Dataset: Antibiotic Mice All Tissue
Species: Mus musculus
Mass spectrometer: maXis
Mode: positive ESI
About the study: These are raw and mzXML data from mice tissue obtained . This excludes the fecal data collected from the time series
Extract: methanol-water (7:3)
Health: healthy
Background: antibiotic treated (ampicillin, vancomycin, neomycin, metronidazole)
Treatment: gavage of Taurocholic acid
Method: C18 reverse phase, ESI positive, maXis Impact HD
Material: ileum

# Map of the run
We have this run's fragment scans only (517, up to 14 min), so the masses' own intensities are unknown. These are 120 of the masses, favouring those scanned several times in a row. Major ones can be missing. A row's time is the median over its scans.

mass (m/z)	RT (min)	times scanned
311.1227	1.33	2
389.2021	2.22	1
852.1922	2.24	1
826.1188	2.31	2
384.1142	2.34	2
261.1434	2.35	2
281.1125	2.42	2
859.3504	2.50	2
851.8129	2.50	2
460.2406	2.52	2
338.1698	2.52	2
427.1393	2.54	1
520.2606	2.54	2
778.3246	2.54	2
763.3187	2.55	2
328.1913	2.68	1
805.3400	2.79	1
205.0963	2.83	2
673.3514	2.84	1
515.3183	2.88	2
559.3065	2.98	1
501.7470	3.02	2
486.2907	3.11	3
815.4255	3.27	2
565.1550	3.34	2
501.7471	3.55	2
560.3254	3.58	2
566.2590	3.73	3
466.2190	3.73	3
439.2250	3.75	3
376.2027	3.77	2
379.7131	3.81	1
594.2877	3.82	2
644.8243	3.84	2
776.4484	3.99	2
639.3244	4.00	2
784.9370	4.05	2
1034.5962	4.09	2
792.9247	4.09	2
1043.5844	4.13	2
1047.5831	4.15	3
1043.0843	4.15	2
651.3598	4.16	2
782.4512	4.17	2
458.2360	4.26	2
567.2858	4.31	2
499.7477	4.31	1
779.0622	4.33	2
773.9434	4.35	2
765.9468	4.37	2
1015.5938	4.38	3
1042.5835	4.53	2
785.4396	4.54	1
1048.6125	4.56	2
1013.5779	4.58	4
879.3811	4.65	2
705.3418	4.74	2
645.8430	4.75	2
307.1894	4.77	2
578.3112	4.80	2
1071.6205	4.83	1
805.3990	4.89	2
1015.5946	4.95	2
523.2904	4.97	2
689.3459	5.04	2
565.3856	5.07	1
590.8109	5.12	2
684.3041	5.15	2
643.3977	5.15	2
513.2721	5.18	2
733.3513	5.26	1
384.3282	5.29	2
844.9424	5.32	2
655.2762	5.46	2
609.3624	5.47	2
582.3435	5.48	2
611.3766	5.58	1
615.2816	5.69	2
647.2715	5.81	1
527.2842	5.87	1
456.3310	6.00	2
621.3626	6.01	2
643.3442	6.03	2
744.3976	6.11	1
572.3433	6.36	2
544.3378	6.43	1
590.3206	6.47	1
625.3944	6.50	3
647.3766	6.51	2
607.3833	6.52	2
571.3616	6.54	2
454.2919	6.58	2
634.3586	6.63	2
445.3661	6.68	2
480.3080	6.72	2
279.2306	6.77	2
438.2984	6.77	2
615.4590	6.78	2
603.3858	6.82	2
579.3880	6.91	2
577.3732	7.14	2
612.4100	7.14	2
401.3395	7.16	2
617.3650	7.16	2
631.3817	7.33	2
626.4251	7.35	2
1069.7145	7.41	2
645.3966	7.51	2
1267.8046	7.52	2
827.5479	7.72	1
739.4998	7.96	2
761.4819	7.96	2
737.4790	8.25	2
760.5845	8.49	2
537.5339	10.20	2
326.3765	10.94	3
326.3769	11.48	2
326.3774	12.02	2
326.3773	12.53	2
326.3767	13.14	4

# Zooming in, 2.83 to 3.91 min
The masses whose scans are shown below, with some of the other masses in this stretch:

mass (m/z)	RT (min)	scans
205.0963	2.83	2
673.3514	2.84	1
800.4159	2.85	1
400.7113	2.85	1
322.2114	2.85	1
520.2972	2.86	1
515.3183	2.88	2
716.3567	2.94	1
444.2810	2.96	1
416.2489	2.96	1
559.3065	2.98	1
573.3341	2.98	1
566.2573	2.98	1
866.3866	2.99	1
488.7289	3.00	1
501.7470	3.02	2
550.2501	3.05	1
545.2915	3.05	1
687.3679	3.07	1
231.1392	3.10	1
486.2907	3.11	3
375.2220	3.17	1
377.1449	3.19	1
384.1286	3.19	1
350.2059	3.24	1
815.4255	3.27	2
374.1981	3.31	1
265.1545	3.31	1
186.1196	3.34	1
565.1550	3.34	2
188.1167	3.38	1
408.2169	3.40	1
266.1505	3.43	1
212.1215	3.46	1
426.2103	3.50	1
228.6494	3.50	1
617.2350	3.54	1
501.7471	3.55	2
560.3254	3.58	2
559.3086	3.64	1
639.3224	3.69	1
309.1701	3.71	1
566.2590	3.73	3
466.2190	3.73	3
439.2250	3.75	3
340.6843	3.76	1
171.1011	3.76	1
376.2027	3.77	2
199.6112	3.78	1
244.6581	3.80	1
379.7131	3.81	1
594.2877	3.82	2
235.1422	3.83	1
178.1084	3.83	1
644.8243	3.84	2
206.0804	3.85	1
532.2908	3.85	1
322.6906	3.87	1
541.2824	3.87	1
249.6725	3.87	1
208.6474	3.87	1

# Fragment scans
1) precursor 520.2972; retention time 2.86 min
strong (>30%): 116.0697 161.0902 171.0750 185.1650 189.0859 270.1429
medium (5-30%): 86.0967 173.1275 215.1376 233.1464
Tentatively Seryl-Threonyl-Valyl-Leucyl-Threonine, CC(C)CC(NC(=O)C(NC(=O)C(NC(=O)C(N)CO)C(C)O)C(C)C)C(=O)NC(C(=O)O)C(C)O or a related isomer (C22H41N5O9, [M+H]+). Confidence 0.51. Class: Carboxylic acids and derivatives.
Candidates for C22H41N5O9 [M+H]+, with the chance of each: 18% Seryl-Threonyl-Valyl-Leucyl-Threonine, CC(C)CC(NC(=O)C(NC(=O)C(NC(=O)C(N)CO)C(C)O)C(C)C)C(=O)NC(C(=O)O)C(C)O; 82% not listed

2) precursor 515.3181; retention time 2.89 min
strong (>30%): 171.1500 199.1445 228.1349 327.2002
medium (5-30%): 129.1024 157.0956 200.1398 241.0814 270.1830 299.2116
Ion C23H43N6O7+, likely [M+H]+ of C23H42N6O7; structure open. Confidence 0.89.
Candidates for C23H42N6O7 [M+H]+, with the chance of each: 17% CC(NC(=O)C(NC(=O)CNC(=O)C(C)NC(=O)C(NC(=O)C(N)C(C)C)C(C)C)C(C)C)C(=O)O (in silico); 83% not listed

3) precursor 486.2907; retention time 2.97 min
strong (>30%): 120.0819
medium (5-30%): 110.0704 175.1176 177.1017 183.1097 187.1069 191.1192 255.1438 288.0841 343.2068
Ion C22H40N5O7+, likely [M+H]+ of C22H39N5O7; structure open. Confidence 0.88. Class: Polypeptides. This scan alone may not settle the call.
Candidates for C22H39N5O7 [M+H]+, with the chance of each: 7% CC(C)CC(N)C(=O)NC(C)C(=O)NC(CO)C(=O)N1CCCC1C(=O)NC(C(=O)O)C(C)C (in silico); 3% CC(C)CC(NC(=O)C(C)N)C(=O)NC(CO)C(=O)N1CCCC1C(=O)NC(C(=O)O)C(C)C (in silico); 90% not listed

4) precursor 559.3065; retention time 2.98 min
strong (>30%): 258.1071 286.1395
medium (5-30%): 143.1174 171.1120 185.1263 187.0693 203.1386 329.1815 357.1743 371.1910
Fragment formulas: 286.1395 C12H20N3O5+, 258.1071 C10H16N3O5+. Ion C24H43N6O9+, likely [M+H]+ of C24H42N6O9; structure open. Confidence 0.95.

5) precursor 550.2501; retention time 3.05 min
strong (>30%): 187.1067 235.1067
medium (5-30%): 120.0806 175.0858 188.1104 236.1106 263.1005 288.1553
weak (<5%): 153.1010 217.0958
Ion formula C25H36N5O9+; adduct and structure open. Confidence 0.98. Class: Polypeptides.

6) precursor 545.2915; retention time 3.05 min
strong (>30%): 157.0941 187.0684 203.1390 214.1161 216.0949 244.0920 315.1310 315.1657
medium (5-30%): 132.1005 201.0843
Ion C23H41N6O9+, likely [M+H]+ of C23H40N6O9; structure open. Confidence 0.91.

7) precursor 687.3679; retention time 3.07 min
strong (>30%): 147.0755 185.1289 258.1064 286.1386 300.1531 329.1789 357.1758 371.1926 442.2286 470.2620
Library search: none. Formula: undetermined. Fragments with one fitting formula: 147.0755 C5H11N2O3+.

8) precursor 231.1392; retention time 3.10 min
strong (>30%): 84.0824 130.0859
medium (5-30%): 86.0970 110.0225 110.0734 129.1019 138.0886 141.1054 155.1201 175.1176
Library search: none. Formula: undetermined. Fragments with one fitting formula: 86.0970 C5H12N+. Possible markers: 86.0970 (leucine or isoleucine immonium).

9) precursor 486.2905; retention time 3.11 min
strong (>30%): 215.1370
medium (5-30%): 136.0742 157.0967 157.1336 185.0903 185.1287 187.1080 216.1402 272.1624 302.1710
Ion C22H40N5O7+, likely [M+H]+ of C22H39N5O7; structure open. Confidence 0.94. Class: Polypeptides.
Candidates for C22H39N5O7 [M+H]+, with the chance of each: 9% CC(C)CC(N)C(=O)NC(C)C(=O)NC(CO)C(=O)N1CCCC1C(=O)NC(C(=O)O)C(C)C (in silico); 3% CC(C)CC(NC(=O)C(C)N)C(=O)NC(CO)C(=O)N1CCCC1C(=O)NC(C(=O)O)C(C)C (in silico); 88% not listed

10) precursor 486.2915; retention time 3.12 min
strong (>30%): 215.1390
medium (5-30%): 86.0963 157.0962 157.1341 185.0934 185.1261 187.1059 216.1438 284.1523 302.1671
Ion C22H40N5O7+, likely [M+H]+ of C22H39N5O7; structure open. Confidence 0.93. Class: Polypeptides. This scan alone may not settle the call.
Candidates for C22H39N5O7 [M+H]+, with the chance of each: 8% CC(C)CC(N)C(=O)NC(C)C(=O)NC(CO)C(=O)N1CCCC1C(=O)NC(C(=O)O)C(C)C (in silico); 3% CC(C)CC(NC(=O)C(C)N)C(=O)NC(CO)C(=O)N1CCCC1C(=O)NC(C(=O)O)C(C)C (in silico); 89% not listed

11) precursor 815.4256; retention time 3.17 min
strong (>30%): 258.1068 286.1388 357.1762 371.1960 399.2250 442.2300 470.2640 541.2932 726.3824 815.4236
Tentative composition C34H59N10O13+. Confidence 0.69.

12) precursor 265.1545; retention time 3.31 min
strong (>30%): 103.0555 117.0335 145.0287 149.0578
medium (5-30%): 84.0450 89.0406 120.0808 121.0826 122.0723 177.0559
Likely Feruloylputrescine, COc1cc(C=CC(=O)NCCCCN)ccc1O (C14H20N2O3, [M+H]+). Confidence 0.78. Class: Cinnamic acids and derivatives.
Candidates for C14H20N2O3 [M+H]+, with the chance of each: 78% Feruloylputrescine, COc1cc(C=CC(=O)NCCCCN)ccc1O; 7% COc1ccc(C=CC(=O)NCCCCN)cc1O; 15% not listed

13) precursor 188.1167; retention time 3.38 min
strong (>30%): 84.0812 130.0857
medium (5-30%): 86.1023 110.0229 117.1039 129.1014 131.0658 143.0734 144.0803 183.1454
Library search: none. Formula: undetermined. Fragments with one fitting formula: 144.0803 C10H10N+, 84.0812 C5H10N+. Possible markers: 84.0812 (lysine or pipecolate immonium).

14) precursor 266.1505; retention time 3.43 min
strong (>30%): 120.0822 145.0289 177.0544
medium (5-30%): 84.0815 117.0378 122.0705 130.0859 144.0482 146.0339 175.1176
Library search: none. Formula: undetermined. Fragments with one fitting formula: 122.0705 C6H8N3+, 84.0815 C5H10N+. Possible markers: 84.0815 (lysine or pipecolate immonium).

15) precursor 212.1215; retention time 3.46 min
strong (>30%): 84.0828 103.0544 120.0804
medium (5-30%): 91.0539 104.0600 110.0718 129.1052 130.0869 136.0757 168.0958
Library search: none. Formula: undetermined. Fragments with one fitting formula: 120.0804 C8H10N+, 91.0539 C7H7+. Possible markers: 120.0804 (phenylalanine immonium).

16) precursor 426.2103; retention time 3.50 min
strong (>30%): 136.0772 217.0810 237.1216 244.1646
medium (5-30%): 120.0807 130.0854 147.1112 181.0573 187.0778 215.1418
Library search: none. Formula: undetermined. Fragments with one fitting formula: 120.0807 C8H10N+. Possible markers: 120.0807 (phenylalanine immonium).

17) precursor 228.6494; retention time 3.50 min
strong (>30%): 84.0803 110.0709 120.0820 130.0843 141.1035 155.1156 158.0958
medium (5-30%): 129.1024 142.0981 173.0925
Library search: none. Formula: undetermined.

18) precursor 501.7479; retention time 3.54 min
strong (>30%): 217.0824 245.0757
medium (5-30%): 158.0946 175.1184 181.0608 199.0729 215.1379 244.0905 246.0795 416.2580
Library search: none. Formula: undetermined.

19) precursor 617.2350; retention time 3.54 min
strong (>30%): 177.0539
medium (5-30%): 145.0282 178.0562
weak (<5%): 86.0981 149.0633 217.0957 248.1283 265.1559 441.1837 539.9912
Ion C30H37N2O12+, likely [M+H]+ of C30H36N2O12; structure open. Confidence 0.95.
Candidates for C30H36N2O12 [M+H]+, with the chance of each: 20% COc1cc(C=CC(=O)NCCCCNC(=O)C=Cc2ccc(OC3OC(C(=O)O)C(O)C(O)C3O)c(OC)c2)ccc1O (in silico); 80% not listed

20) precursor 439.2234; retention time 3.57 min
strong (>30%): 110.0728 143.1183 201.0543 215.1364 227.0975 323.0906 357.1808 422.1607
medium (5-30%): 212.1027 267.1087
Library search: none. Formula: undetermined. Fragments with one fitting formula: 143.1183 C7H15N2O+.

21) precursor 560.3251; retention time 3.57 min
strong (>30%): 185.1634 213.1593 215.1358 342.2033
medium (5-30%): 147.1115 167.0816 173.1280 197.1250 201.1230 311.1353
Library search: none. Formula: undetermined. Fragments with one fitting formula: 147.1115 C6H15N2O2+.

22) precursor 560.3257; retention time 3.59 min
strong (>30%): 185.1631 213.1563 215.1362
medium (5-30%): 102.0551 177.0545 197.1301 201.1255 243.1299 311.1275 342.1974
Tentative composition C25H46N5O9+. This spectrum alone may not be enough to confirm it. Confidence 0.68.

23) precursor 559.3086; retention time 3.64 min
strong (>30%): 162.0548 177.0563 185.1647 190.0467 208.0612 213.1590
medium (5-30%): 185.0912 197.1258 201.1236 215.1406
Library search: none. Formula: undetermined.

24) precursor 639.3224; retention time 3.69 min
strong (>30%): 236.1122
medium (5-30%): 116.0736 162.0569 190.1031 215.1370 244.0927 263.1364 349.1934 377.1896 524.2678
Ion C30H47N4O11+, likely [M+H]+ of C30H46N4O11; structure open. This scan alone may not settle the call. Confidence 0.77.
Candidates for C30H46N4O11 [M+H]+, with the chance of each: 7% CC(C)CC(NC(=O)C(NCC(=O)C(O)C(O)C(O)CO)C(C)O)C(=O)NC(Cc1ccccc1)C(=O)N1CCCC1C(=O)O (in silico); 6% CCC(C)C(NC(=O)C(NCC(=O)C(O)C(O)C(O)CO)C(C)O)C(=O)NC(Cc1ccccc1)C(=O)N1CCCC1C(=O)O (in silico); 87% not listed

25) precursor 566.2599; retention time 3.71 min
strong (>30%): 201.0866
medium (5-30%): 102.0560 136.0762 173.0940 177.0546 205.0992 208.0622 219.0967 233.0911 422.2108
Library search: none. Formula: undetermined. Fragments with one fitting formula: 136.0762 C8H10NO+. Possible markers: 136.0762 (tyrosine immonium).

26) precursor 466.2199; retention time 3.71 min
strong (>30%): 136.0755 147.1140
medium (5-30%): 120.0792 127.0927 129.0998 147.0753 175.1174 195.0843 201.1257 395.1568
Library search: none. Formula: undetermined. Fragments with one fitting formula: 147.0753 C5H11N2O3+.

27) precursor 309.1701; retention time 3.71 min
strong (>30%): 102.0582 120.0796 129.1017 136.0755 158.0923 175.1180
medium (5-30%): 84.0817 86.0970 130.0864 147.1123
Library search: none. Formula: undetermined. Fragments with one fitting formula: 147.1123 C6H15N2O2+, 86.0970 C5H12N+, 84.0817 C5H10N+. Possible markers: 86.0970 (leucine or isoleucine immonium), 84.0817 (lysine or pipecolate immonium).

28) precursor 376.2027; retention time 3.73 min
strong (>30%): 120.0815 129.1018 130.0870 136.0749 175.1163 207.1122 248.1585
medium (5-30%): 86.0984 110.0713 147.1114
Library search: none. Formula: undetermined. Fragments with one fitting formula: 147.1114 C6H15N2O2+, 130.0870 C6H12NO2+, 120.0815 C8H10N+. Possible markers: 120.0815 (phenylalanine immonium).

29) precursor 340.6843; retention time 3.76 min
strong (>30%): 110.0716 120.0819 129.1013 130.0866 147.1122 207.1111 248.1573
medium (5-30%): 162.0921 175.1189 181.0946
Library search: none. Formula: undetermined. Fragments with one fitting formula: 130.0866 C6H12NO2+.

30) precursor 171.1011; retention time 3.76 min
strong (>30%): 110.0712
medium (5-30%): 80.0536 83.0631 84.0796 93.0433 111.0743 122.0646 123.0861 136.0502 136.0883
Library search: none. Formula: undetermined.

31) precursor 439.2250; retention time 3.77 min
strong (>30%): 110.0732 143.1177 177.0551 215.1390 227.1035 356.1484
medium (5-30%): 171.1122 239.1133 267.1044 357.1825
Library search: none. Formula: undetermined.

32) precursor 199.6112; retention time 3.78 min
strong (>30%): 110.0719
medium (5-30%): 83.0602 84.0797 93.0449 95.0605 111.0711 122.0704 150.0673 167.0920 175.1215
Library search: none. Formula: undetermined.

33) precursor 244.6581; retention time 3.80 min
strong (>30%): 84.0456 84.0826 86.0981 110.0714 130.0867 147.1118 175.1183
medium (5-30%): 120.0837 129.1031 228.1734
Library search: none. Formula: undetermined.

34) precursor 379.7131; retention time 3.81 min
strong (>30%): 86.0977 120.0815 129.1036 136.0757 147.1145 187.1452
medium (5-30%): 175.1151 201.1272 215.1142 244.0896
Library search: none. Formula: undetermined. Fragments with one fitting formula: 120.0815 C8H10N+. Possible markers: 120.0815 (phenylalanine immonium).

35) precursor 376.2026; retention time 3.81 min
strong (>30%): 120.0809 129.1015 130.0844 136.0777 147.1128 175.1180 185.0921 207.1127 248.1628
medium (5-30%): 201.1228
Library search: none. Formula: undetermined. Fragments with one fitting formula: 120.0809 C8H10N+. Possible markers: 120.0809 (phenylalanine immonium).

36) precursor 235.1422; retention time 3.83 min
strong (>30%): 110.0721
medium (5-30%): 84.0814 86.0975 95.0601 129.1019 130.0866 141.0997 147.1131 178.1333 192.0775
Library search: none. Formula candidates: C13H19N2O2+ 0.10. Fragments with one fitting formula: 130.0866 C6H12NO2+, 95.0601 C5H7N2+, 84.0814 C5H10N+. Possible markers: 84.0814 (lysine or pipecolate immonium).

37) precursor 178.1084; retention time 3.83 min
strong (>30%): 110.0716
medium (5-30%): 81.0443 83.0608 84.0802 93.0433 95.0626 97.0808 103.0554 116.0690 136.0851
Fragment formulas: 110.0716 C5H8N3+, 84.0802 C5H10N+, 83.0608 C4H7N2+. Ion C8H12N5+, likely [M+H]+ of C8H11N5; structure open. Confidence 0.97.

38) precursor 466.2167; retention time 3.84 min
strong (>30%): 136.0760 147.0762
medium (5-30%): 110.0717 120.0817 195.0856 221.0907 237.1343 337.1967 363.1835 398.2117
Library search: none. Formula: undetermined. Fragments with one fitting formula: 136.0760 C8H10NO+. Possible markers: 136.0760 (tyrosine immonium).

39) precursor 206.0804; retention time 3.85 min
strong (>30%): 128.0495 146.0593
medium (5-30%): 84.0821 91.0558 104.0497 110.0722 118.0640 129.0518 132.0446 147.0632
[M+H]+ of C11H11NO3; best candidate, uncertain: Methyl oxindole-3-acetate, COC(=O)CC1C(=O)Nc2ccccc21. Confidence 0.65.
Candidates for C11H11NO3 [M+H]+, with the chance of each: 65% Methyl oxindole-3-acetate, COC(=O)CC1C(=O)Nc2ccccc21; 4% 2-(4-oxo-2,3-dihydro-1H-quinolin-2-yl)acetic acid, O=C(O)CC1CC(=O)c2ccccc2N1; 31% not listed

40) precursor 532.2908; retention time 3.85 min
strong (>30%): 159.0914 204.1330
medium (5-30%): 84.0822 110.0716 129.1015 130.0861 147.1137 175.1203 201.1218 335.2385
Ion formula C26H46NO8S+; adduct and structure open. This scan alone may not settle the call. Much of the strong signal is not assigned to this ion.

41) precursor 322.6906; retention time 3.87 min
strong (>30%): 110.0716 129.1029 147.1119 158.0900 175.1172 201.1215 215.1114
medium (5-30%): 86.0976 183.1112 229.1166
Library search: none. Formula: undetermined.

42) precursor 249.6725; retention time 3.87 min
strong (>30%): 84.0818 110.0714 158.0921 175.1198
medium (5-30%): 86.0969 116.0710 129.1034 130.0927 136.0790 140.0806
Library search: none. Formula: undetermined.

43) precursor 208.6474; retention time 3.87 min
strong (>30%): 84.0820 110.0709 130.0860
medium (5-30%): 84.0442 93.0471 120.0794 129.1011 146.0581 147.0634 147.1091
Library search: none. Formula: undetermined.

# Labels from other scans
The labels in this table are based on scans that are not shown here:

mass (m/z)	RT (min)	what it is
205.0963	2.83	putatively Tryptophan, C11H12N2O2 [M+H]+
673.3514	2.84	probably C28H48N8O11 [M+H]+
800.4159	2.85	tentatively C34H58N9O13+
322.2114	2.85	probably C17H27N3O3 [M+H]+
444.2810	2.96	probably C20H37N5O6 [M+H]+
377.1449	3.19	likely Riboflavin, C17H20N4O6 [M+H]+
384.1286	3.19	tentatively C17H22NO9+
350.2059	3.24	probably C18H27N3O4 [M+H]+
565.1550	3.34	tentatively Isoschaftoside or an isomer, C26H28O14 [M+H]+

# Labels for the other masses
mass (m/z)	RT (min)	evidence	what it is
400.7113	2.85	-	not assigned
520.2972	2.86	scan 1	tentatively Seryl-Threonyl-Valyl-Leucyl-Threonine or an isomer, C22H41N5O9 [M+H]+
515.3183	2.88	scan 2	probably C23H42N6O7 [M+H]+
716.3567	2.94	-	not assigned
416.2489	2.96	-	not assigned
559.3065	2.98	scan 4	probably C24H42N6O9 [M+H]+
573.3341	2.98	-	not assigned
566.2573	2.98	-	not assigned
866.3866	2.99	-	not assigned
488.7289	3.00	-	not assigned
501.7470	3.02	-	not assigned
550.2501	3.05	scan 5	C25H36N5O9+
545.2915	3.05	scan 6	probably C23H40N6O9 [M+H]+
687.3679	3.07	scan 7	not assigned
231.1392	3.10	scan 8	not assigned
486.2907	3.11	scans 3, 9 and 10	probably C22H39N5O7 [M+H]+
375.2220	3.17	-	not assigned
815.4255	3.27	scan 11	tentatively C34H59N10O13+
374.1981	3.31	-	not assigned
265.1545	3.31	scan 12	likely Feruloylputrescine, C14H20N2O3 [M+H]+
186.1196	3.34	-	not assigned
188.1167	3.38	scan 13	not assigned
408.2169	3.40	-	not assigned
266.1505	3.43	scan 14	not assigned
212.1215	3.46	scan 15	not assigned
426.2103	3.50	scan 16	not assigned
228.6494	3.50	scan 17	not assigned
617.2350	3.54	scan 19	probably C30H36N2O12 [M+H]+
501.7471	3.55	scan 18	not assigned
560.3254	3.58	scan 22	tentatively C25H46N5O9+
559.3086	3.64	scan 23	not assigned
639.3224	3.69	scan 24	probably C30H46N4O11 [M+H]+
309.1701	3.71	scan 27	not assigned
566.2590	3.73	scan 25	not assigned
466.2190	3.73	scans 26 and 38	not assigned
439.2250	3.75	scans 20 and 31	not assigned
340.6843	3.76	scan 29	not assigned
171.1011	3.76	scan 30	not assigned
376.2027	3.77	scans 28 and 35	not assigned
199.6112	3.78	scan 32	not assigned
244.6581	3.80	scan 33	not assigned
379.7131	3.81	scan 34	not assigned
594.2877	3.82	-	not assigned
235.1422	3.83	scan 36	not assigned
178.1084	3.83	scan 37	probably C8H11N5 [M+H]+
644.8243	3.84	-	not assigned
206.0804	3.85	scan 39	tentatively Methyl oxindole-3-acetate, C11H11NO3 [M+H]+
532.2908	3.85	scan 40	probably C26H46NO8S+ (the spectrum may be mixed)
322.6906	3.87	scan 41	not assigned
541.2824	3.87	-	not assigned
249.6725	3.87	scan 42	not assigned
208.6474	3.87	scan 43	not assigned